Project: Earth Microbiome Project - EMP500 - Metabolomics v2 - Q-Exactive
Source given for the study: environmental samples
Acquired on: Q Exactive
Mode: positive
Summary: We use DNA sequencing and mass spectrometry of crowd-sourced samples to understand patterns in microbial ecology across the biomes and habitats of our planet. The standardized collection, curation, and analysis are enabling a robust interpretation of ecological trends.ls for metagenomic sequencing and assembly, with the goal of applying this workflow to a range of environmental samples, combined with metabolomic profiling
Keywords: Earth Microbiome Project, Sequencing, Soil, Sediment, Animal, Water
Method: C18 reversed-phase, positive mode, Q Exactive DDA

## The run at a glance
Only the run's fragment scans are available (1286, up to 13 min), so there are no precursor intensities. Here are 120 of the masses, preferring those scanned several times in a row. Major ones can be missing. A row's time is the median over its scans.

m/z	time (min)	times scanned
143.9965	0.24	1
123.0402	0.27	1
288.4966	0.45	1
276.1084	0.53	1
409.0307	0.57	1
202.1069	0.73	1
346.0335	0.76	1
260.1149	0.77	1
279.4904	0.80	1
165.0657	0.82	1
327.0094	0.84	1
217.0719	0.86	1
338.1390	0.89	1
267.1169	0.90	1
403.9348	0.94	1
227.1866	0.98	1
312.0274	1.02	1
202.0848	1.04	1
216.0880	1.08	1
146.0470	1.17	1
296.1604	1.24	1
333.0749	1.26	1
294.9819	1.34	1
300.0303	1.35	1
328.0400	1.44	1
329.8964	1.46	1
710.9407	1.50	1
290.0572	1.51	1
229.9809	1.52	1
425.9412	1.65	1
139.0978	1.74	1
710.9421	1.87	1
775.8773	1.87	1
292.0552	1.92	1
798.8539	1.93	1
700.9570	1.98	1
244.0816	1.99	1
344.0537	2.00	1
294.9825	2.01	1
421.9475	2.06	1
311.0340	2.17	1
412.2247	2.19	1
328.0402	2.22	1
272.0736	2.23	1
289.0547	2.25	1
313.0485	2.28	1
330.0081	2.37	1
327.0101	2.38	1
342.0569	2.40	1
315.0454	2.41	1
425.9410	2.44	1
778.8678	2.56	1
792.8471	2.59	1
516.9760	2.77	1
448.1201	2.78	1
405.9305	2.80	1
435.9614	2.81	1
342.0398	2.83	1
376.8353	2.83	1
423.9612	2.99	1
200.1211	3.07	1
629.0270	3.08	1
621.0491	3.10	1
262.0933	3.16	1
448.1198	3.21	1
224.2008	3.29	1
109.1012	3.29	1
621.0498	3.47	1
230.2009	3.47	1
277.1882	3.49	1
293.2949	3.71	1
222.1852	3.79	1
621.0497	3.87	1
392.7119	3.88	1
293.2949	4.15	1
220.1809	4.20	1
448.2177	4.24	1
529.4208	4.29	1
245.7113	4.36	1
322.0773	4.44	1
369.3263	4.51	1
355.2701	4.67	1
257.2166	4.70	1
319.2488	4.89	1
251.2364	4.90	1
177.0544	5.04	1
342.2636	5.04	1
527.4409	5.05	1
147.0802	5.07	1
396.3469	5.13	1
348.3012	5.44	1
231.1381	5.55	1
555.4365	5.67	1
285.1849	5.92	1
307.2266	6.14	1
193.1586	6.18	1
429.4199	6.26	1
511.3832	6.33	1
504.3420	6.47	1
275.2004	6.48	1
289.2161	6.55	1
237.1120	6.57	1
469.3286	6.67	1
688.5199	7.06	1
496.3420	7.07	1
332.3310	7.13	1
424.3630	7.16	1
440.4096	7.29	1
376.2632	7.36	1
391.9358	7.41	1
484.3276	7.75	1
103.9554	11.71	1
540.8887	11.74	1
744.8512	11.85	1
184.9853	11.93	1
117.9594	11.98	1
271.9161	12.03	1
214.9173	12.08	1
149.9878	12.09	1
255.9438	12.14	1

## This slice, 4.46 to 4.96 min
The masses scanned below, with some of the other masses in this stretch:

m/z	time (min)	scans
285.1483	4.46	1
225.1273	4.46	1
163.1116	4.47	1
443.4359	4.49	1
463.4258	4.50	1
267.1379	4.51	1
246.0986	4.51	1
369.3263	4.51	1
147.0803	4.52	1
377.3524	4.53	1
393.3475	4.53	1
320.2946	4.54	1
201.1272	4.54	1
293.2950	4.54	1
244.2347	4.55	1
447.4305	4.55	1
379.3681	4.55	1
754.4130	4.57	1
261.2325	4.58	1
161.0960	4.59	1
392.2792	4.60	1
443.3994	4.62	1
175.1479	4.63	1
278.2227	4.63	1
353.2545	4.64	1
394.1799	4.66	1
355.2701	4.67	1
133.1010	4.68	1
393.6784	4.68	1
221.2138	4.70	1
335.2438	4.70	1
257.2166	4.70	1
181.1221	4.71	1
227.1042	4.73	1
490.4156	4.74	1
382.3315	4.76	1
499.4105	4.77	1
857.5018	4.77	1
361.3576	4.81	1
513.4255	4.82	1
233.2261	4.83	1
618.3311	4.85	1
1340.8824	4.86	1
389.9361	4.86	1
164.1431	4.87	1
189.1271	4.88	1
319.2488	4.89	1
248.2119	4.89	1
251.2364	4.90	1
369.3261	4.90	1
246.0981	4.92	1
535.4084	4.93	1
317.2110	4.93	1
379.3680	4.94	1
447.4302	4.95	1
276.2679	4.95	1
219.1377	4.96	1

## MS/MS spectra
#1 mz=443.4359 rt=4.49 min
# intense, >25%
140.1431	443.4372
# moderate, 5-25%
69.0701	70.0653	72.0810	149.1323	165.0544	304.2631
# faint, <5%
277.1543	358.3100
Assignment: Low-mass fragments fit 149.1323 C11H17+, 140.1431 C9H18N+, 72.0810 C4H10N+, 70.0653 C4H8N+, 69.0701 C5H9+. Commonly read as 70.0653 (proline immonium), though other structures fit.

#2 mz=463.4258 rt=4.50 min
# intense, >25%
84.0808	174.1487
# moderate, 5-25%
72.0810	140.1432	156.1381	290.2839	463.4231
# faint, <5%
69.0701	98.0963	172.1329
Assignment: Composition C29H55N2O2+; not identified further. (p = 0.99).
Peaks: 72.0810: C4H10N+ | 84.0808: C5H10N+ | 140.1432: C9H18N+ | 156.1381: C9H18NO+ | 174.1487: C9H20NO2+ | 290.2839: C20H36N+ | 463.4231: C29H55N2O2+ precursor

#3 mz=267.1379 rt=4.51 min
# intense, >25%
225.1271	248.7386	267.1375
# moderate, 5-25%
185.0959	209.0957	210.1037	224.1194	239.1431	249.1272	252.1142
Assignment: Composition C18H19O2+; not identified further. (p = 1.00).
Peaks: 185.0959: C13H13O+ loss of C5H6O | 209.0957: C15H13O+ loss of C3H6O | 210.1037: C15H14O+• | 224.1194: C16H16O+• | 225.1271: C16H17O+ loss of C2H2O | 239.1431: C17H19O+ loss of CO | 249.1272: C18H17O+ loss of H2O | 252.1142: C17H16O2+• | 267.1375: C18H19O2+ precursor

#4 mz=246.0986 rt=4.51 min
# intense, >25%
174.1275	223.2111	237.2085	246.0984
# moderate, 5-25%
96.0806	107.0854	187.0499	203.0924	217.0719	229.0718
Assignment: Neutral losses: NH3 to 229.0718, HNCO to 203.0924. Low-mass fragments fit 107.0854 C8H11+, 96.0806 C6H10N+.

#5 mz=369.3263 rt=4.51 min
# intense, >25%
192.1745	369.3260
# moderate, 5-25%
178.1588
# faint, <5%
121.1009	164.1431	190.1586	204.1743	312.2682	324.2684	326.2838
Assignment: C25H41N2+; most likely C25H40N2 as [M+H]+. No structure assigned. (p = 0.75).
Structure candidates for C25H40N2 [M+H]+, most likely first: 0.13 Haliclonadiamine, C1=CC2C(CC3CCCCC32)NCCCNC2CC3CCCCC3C2C=C1 | 0.87 something else
Peaks: 121.1009: C9H13+ | 164.1431: C11H18N+ | 178.1588: C12H20N+ | 190.1586: C13H20N+ | 192.1745: C13H22N+ | 204.1743: C14H22N+ | 312.2682: C22H34N+ loss of C3H7N | 324.2684: C23H34N+ loss of C2H7N | 326.2838: C23H36N+ loss of C2H5N | 369.3260: C25H41N2+ precursor

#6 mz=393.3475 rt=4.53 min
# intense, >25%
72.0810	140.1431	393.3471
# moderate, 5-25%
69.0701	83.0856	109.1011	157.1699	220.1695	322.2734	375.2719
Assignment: C24H45N2O2+; most likely C24H44N2O2 as [M+H]+. No structure assigned. (p = 0.80).
Peaks: 69.0701: C5H9+ | 72.0810: C4H10N+ | 83.0856: C6H11+ | 109.1011: C8H13+ | 140.1431: C9H18N+ | 157.1699: C9H21N2+ | 220.1695: C14H22NO+ | 322.2734: C20H36NO2+ loss of C4H9N | 393.3471: C24H45N2O2+ precursor

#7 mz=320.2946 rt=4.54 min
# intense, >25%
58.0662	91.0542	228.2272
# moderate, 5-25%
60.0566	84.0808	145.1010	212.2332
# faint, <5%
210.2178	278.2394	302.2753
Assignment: Low-mass fragments fit 91.0542 C7H7+, 84.0808 C5H10N+. Commonly read as 91.0542 (benzyl or tropylium), though other structures fit.

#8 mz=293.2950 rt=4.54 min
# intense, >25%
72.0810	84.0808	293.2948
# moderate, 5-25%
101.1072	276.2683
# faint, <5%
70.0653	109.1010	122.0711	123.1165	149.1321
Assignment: [M+H]+ of C19H36N2; a weak lead is CC(C)=CCCC(C)=CCCC(C)=CCNCCCCN or something close to it. (p = 0.52).
Structure candidates for C19H36N2 [M+H]+, most likely first: 0.39 CC(C)=CCCC(C)=CCCC(C)=CCNCCCCN | 0.61 something else
Peaks: 72.0810: C4H10N+ | 84.0808: C5H10N+ | 101.1072: C5H13N2+ | 276.2683: C19H34N+ loss of NH3 | 293.2948: C19H37N2+ precursor

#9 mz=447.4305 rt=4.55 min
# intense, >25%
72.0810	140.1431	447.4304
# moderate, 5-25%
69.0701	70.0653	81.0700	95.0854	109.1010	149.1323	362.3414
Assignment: C29H55N2O+; most likely C29H54N2O as [M+H]+. No structure assigned. (p = 0.93).
Peaks: 69.0701: C5H9+ | 70.0653: C4H8N+ | 72.0810: C4H10N+ | 81.0700: C6H9+ | 95.0854: C7H11+ | 109.1010: C8H13+ | 140.1431: C9H18N+ | 149.1323: C11H17+ | 362.3414: C24H44NO+ loss of C5H11N | 447.4304: C29H55N2O+ precursor

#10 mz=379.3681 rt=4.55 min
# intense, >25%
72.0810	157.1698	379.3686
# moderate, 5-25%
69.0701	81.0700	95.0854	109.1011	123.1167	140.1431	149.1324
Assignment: C24H47N2O+; most likely C24H46N2O as [M+H]+. No structure assigned. (p = 0.95). Class: Prenol lipids.
Peaks: 69.0701: C5H9+ | 72.0810: C4H10N+ | 81.0700: C6H9+ | 95.0854: C7H11+ | 109.1011: C8H13+ | 123.1167: C9H15+ | 140.1431: C9H18N+ | 149.1324: C11H17+ | 157.1698: C9H21N2+ | 379.3686: C24H47N2O+ precursor

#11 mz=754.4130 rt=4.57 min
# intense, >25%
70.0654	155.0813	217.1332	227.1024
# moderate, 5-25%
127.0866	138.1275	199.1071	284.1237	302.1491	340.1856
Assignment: Low-mass fragments fit 155.0813 C7H11N2O2+, 138.1275 C9H16N+, 127.0866 C6H11N2O+, 70.0654 C4H8N+. Commonly read as 70.0654 (proline immonium), though other structures fit.

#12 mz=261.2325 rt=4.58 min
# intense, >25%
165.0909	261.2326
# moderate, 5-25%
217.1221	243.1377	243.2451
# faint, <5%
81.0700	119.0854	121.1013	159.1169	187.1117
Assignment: Low-mass fragments fit 159.1169 C12H15+, 121.1013 C9H13+, 119.0854 C9H11+, 81.0700 C6H9+.

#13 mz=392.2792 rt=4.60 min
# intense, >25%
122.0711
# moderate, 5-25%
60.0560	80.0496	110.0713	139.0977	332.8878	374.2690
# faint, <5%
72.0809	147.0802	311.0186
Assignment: Neutral losses: H2O to 374.2690. Low-mass fragments fit 139.0977 C6H11N4+, 122.0711 C6H8N3+, 110.0713 C5H8N3+, 80.0496 C5H6N+.

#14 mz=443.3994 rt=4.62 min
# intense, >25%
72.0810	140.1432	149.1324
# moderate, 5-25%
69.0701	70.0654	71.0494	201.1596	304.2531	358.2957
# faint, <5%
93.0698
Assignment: [M+H]+ of C29H50N2O; a weak lead is CC(C)=CCNCCCCN(CC=C(C)C)CC1C(C)=CCC2C(C)(C)C(=O)CCC12C or something close to it. (p = 0.52).
Structure candidates for C29H50N2O [M+H]+, most likely first: 0.32 CC(C)=CCNCCCCN(CC=C(C)C)CC1C(C)=CCC2C(C)(C)C(=O)CCC12C | 0.68 something else
Peaks: 69.0701: C5H9+ | 70.0654: C4H8N+ | 71.0494: C4H7O+ | 72.0810: C4H10N+ | 93.0698: C7H9+ | 140.1432: C9H18N+ | 149.1324: C11H17+

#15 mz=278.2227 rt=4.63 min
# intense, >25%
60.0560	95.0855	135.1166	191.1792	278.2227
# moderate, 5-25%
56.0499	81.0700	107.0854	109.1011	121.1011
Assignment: Ranked ion formulas (unconfirmed): C16H28N3O+, score 0.59. Top candidate: [M+H]+ of C16H27N3O. Under C16H28N3O+: fragments: 191.1792 C14H23+, 135.1166 C10H15+, 121.1011 C9H13+, 109.1011 C8H13+, 107.0854 C8H11+, 95.0855 C7H11+, 81.0700 C6H9+, 56.0499 C3H6N+.

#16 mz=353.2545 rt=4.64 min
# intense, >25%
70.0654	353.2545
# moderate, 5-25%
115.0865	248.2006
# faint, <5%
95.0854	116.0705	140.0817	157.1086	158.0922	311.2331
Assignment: C18H33N4O3+; most likely C18H32N4O3 as [M+H]+. No structure assigned. (p = 0.82). Class: Carboxylic acids and derivatives.
Peaks: 70.0654: C4H8N+ | 115.0865: C5H11N2O+ | 140.0817: C6H10N3O+ | 248.2006: C16H26NO+ | 353.2545: C18H33N4O3+ precursor

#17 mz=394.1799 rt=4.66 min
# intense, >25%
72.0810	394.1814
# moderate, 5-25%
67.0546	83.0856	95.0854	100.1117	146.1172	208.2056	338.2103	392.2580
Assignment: Ranked ion formulas (unconfirmed): C27H24NO2+, score 0.63. Under C27H24NO2+: fragment formulas: 95.0854 C7H11+, 83.0856 C6H11+, 72.0810 C4H10N+, 67.0546 C5H7+.

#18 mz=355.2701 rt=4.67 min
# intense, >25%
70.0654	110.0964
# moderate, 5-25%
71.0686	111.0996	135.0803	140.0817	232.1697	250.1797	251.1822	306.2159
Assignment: Low-mass fragments fit 140.0817 C6H10N3O+, 135.0803 C9H11O+, 110.0964 C7H12N+, 70.0654 C4H8N+. Commonly read as 70.0654 (proline immonium), though other structures fit. Ranked ion formulas (unconfirmed): C18H35N4O3+, score 0.20.

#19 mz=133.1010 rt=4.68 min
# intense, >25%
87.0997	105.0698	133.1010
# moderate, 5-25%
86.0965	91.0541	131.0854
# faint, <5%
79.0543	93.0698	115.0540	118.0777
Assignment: Neutral losses: C2H4 to 105.0698, C3H6 to 91.0541. Low-mass fragments fit 131.0854 C10H11+, 105.0698 C8H9+, 93.0698 C7H9+, 91.0541 C7H7+, 79.0543 C6H7+. Commonly read as 91.0541 (benzyl or tropylium), though other structures fit.

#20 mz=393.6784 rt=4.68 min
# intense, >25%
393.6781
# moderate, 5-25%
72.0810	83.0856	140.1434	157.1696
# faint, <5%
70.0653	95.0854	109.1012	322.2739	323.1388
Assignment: Low-mass fragments fit 157.1696 C9H21N2+, 140.1434 C9H18N+, 109.1012 C8H13+, 95.0854 C7H11+, 83.0856 C6H11+, 72.0810 C4H10N+, 70.0653 C4H8N+. Commonly read as 70.0653 (proline immonium), though other structures fit.

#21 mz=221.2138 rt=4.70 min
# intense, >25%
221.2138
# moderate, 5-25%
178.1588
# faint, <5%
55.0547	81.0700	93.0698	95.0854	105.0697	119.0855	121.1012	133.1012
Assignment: Unassigned.

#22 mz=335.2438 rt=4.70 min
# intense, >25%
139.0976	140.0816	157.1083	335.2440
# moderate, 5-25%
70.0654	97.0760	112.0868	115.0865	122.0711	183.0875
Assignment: Elutes with scan 16, and the two masses fit one molecule, C18H32N4O3, as [M+H]+ there and [M+H-H2O]+ here. The ion is then C18H31N4O2+.
Peaks: 70.0654: C4H8N+ | 97.0760: C5H9N2+ | 112.0868: C5H10N3+ | 115.0865: C5H11N2O+ | 122.0711: C6H8N3+ | 139.0976: C6H11N4+ | 140.0816: C6H10N3O+ | 157.1083: C6H13N4O+ | 183.0875: C7H11N4O2+ | 335.2440: C18H31N4O2+ precursor

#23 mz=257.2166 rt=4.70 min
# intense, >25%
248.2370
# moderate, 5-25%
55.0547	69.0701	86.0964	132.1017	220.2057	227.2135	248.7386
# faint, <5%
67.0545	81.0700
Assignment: Low-mass fragments fit 55.0547 C4H7+.

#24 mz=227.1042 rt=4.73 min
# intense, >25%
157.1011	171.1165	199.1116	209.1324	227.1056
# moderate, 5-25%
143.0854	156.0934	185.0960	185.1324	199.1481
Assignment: Low-mass fragments fit 171.1165 C13H15+, 157.1011 C12H13+, 143.0854 C11H11+.

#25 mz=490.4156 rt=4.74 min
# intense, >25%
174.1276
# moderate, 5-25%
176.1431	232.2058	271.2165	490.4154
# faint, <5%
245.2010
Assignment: Ranked ion formulas (unconfirmed): C33H52N3+, score 0.55. Top candidate: [M+H]+ of C33H51N3. Under C33H52N3+: fragment formulas: 271.2165 C18H27N2+, 232.2058 C16H26N+, 176.1431 C12H18N+, 174.1276 C12H16N+.

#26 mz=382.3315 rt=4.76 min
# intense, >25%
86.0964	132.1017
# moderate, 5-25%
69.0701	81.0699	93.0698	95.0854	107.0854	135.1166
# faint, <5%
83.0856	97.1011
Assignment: C23H44NO3+; most likely C23H43NO3 as [M+H]+. No structure assigned. (p = 0.94). Class: Carboxylic acids and derivatives.
Peaks: 69.0701: C5H9+ | 81.0699: C6H9+ | 83.0856: C6H11+ | 86.0964: C5H12N+ | 93.0698: C7H9+ | 95.0854: C7H11+ | 97.1011: C7H13+ | 107.0854: C8H11+ | 132.1017: C6H14NO2+ | 135.1166: C10H15+

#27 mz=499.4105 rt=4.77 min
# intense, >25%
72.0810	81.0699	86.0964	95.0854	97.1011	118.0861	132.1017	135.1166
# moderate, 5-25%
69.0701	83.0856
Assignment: Composition C28H55N2O5+; not identified further. (p = 0.95). Class: Carboxylic acids and derivatives.
Peaks: 69.0701: C5H9+ | 72.0810: C4H10N+ | 81.0699: C6H9+ | 83.0856: C6H11+ | 86.0964: C5H12N+ | 95.0854: C7H11+ | 97.1011: C7H13+ | 118.0861: C5H12NO2+ | 132.1017: C6H14NO2+ | 135.1166: C10H15+

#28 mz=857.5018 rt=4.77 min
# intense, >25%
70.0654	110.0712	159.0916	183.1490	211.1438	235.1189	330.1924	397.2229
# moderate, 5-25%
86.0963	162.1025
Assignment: Low-mass fragments fit 162.1025 C9H12N3+, 159.0916 C10H11N2+, 110.0712 C5H8N3+, 86.0963 C5H12N+, 70.0654 C4H8N+. Commonly read as 159.0916 (tryptophan immonium), 110.0712 (histidine immonium), 86.0963 (leucine or isoleucine immonium), though other structures fit.

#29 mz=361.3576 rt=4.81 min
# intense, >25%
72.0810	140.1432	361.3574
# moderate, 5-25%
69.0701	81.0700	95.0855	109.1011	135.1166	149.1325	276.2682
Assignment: C24H45N2+; most likely C24H44N2 as [M+H]+. No structure assigned. (p = 0.89).
Peaks: 69.0701: C5H9+ | 72.0810: C4H10N+ | 81.0700: C6H9+ | 95.0855: C7H11+ | 109.1011: C8H13+ | 135.1166: C10H15+ | 140.1432: C9H18N+ | 149.1325: C11H17+ | 276.2682: C19H34N+ loss of C5H11N | 361.3574: C24H45N2+ precursor

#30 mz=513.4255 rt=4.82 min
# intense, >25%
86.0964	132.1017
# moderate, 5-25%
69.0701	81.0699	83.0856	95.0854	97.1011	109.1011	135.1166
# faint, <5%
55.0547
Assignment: Composition C29H57N2O5+; not identified further. (p = 0.94). Class: Carboxylic acids and derivatives.
Peaks: 55.0547: C4H7+ | 69.0701: C5H9+ | 81.0699: C6H9+ | 83.0856: C6H11+ | 86.0964: C5H12N+ | 95.0854: C7H11+ | 97.1011: C7H13+ | 109.1011: C8H13+ | 132.1017: C6H14NO2+ | 135.1166: C10H15+

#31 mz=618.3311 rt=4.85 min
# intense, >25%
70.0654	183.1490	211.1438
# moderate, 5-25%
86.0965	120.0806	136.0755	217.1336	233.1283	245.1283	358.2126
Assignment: Low-mass fragments fit 136.0755 C8H10NO+, 120.0806 C8H10N+, 86.0965 C5H12N+, 70.0654 C4H8N+. Commonly read as 136.0755 (tyrosine immonium), 70.0654 (proline immonium), though other structures fit.

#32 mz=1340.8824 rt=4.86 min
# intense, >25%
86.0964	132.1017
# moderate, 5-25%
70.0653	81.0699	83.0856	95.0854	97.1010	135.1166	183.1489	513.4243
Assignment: Low-mass fragments fit 135.1166 C10H15+, 132.1017 C6H14NO2+, 97.1010 C7H13+, 95.0854 C7H11+, 86.0964 C5H12N+, 83.0856 C6H11+, 81.0699 C6H9+, 70.0653 C4H8N+. Commonly read as 86.0964 (leucine or isoleucine immonium), though other structures fit.

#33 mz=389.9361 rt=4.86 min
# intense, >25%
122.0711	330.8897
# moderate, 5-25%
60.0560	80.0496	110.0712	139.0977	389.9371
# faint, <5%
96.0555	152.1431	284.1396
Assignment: Low-mass fragments fit 139.0977 C6H11N4+, 122.0711 C6H8N3+, 110.0712 C5H8N3+, 80.0496 C5H6N+. Ranked ion formulas (unconfirmed): C15H9BrN3OS2+, score 0.26.

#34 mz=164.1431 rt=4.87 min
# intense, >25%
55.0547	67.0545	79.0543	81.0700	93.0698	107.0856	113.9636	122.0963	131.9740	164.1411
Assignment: C11H18N+; most likely C11H17N as [M+H]+. No structure assigned. (p = 0.74).
Peaks: 55.0547: C4H7+ | 67.0545: C5H7+ loss of C6H11N | 79.0543: C6H7+ loss of C5H11N | 81.0700: C6H9+ loss of C5H9N | 93.0698: C7H9+ loss of C4H9N | 107.0856: C8H11+ loss of C3H7N | 122.0963: C8H12N+ loss of C3H6

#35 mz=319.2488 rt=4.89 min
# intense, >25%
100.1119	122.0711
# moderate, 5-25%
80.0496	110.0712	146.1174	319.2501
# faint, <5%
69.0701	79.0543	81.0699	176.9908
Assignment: Low-mass fragments fit 122.0711 C6H8N3+, 110.0712 C5H8N3+, 100.1119 C6H14N+, 80.0496 C5H6N+. Ranked ion formulas (unconfirmed): C18H31N4O+, score 0.35.

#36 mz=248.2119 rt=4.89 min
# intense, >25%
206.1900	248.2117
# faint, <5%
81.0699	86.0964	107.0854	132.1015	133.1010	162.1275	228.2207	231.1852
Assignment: C15H26N3+; most likely C15H25N3 as [M+H]+. No structure assigned. (p = 0.98).
Structure candidates for C15H25N3 [M+H]+, most likely first: 0.36 Ptilocaulin, CCCCC1=C2NC(=N)NC3CCC(CC1C)C23 | 0.17 netamine R, CCCC1CC2CCC3NC(N)=NC(=C23)C1CC | 0.05 CCC12CC34CN(C(=N)N)CC3(C1)CC2(CC)C4 | 0.42 something else
Peaks: 86.0964: C5H12N+ | 133.1010: C10H13+ | 206.1900: C14H24N+ loss of CH2N2 | 248.2117: C15H26N3+ precursor

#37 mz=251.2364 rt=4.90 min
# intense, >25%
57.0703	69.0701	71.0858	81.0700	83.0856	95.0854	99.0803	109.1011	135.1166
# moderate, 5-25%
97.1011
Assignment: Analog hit: FA 16:1 | [M+H-H2O]+ | delta +14.0157 | +CH2. Ion formula C17H31O+. Reads as one more CH2 (methylated form or homolog). Treat the relationship as a lead only.
Peaks: 57.0703: C4H9+ | 69.0701: C5H9+ | 71.0858: C5H11+ | 81.0700: C6H9+ | 83.0856: C6H11+ | 95.0854: C7H11+ | 97.1011: C7H13+ | 99.0803: C6H11O+ | 109.1011: C8H13+ | 135.1166: C10H15+

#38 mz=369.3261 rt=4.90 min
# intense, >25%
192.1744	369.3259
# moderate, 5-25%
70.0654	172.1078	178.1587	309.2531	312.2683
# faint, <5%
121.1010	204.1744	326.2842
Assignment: C25H41N2+; most likely C25H40N2 as [M+H]+. No structure assigned. (p = 0.71).
Structure candidates for C25H40N2 [M+H]+, most likely first: 0.13 Haliclonadiamine, C1=CC2C(CC3CCCCC32)NCCCNC2CC3CCCCC3C2C=C1 | 0.87 something else
Peaks: 70.0654: C4H8N+ | 121.1010: C9H13+ | 178.1587: C12H20N+ | 192.1744: C13H22N+ | 204.1744: C14H22N+ | 312.2683: C22H34N+ loss of C3H7N | 326.2842: C23H36N+ loss of C2H5N | 369.3259: C25H41N2+ precursor

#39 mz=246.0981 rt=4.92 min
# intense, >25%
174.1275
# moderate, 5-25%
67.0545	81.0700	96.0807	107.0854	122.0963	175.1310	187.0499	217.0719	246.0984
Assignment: C11H12N5O2+; most likely C11H11N5O2 as [M+H]+. No structure assigned.

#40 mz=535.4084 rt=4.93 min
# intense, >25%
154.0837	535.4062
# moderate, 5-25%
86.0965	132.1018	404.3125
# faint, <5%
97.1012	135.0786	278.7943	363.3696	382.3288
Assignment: Best ion formula, uncertain: C29H56N2NaO5+. (p = 0.58). Class: Carboxylic acids and derivatives.
Peaks: 86.0965: C5H12N+ | 132.1018: C6H14NO2+ | 154.0837: C6H13NNaO2+ | 404.3125: C23H43NNaO3+ | 535.4062: C29H56N2NaO5+ precursor

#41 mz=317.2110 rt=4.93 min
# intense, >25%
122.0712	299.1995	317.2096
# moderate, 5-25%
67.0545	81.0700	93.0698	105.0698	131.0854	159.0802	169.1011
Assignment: Composition C20H29O3+; not identified further. (p = 1.00).
Peaks: 67.0545: C5H7+ | 81.0700: C6H9+ | 93.0698: C7H9+ | 105.0698: C8H9+ | 131.0854: C10H11+ | 159.0802: C11H11O+ | 169.1011: C13H13+ | 299.1995: C20H27O2+ loss of H2O | 317.2096: C20H29O3+ precursor

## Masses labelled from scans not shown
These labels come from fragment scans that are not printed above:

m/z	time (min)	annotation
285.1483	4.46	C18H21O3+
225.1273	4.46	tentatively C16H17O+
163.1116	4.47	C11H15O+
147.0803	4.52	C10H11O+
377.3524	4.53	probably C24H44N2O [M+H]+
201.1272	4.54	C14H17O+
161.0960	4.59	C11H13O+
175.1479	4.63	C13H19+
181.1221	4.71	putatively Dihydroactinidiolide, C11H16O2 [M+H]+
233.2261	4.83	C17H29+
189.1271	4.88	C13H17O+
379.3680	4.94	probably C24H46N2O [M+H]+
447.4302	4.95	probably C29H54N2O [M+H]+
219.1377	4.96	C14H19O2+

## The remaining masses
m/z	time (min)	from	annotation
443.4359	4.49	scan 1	unlabelled
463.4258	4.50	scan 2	C29H55N2O2+
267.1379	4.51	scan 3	C18H19O2+
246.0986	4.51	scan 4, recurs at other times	unlabelled (perhaps background, or a peak's tail)
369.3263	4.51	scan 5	probably C25H40N2 [M+H]+
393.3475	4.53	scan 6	probably C24H44N2O2 [M+H]+
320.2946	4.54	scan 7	unlabelled
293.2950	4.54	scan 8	tentatively CC(C)=CCCC(C)=CCCC(C)=CCNCCCCN or an isomer, C19H36N2 [M+H]+
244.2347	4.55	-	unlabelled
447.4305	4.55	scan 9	probably C29H54N2O [M+H]+
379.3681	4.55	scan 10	probably C24H46N2O [M+H]+
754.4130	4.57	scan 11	unlabelled
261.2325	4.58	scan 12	unlabelled
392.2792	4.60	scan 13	unlabelled
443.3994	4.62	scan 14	tentatively CC(C)=CCNCCCCN(CC=C(C)C)CC1C(C)=CCC2C(C)(C)C(=O)CCC12C or an isomer, C29H50N2O [M+H]+
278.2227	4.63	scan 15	unlabelled
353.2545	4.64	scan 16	probably C18H32N4O3 [M+H]+
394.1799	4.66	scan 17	unlabelled
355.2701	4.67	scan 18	unlabelled
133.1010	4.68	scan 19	unlabelled
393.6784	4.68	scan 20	unlabelled
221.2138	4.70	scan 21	unlabelled
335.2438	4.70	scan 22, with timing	probably [M+H-H2O]+ of the molecule that gives 353.2545 (C18H32N4O3)
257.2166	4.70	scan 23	unlabelled
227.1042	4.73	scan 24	unlabelled
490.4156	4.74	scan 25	unlabelled
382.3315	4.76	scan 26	probably C23H43NO3 [M+H]+
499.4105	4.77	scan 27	C28H55N2O5+
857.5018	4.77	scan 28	unlabelled
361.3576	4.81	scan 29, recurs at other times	probably C24H44N2 [M+H]+ (perhaps background, or a peak's tail)
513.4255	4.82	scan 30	C29H57N2O5+
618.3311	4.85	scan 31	unlabelled
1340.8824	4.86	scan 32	unlabelled
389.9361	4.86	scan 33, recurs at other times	unlabelled (perhaps background, or a peak's tail)
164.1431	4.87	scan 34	probably C11H17N [M+H]+
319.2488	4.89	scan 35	unlabelled
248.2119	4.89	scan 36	probably C15H25N3 [M+H]+
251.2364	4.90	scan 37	C17H31O+
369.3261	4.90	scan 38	probably C25H40N2 [M+H]+
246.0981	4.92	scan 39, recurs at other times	probably C11H11N5O2 [M+H]+ (perhaps background, or a peak's tail)
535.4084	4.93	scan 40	tentatively C29H56N2NaO5+
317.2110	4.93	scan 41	C20H29O3+
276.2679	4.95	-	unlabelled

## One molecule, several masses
- At 4.64 min, 2 masses probably come from one molecule, C18H32N4O3: 353.2545 [M+H]+ and 335.2438 [M+H-H2O]+.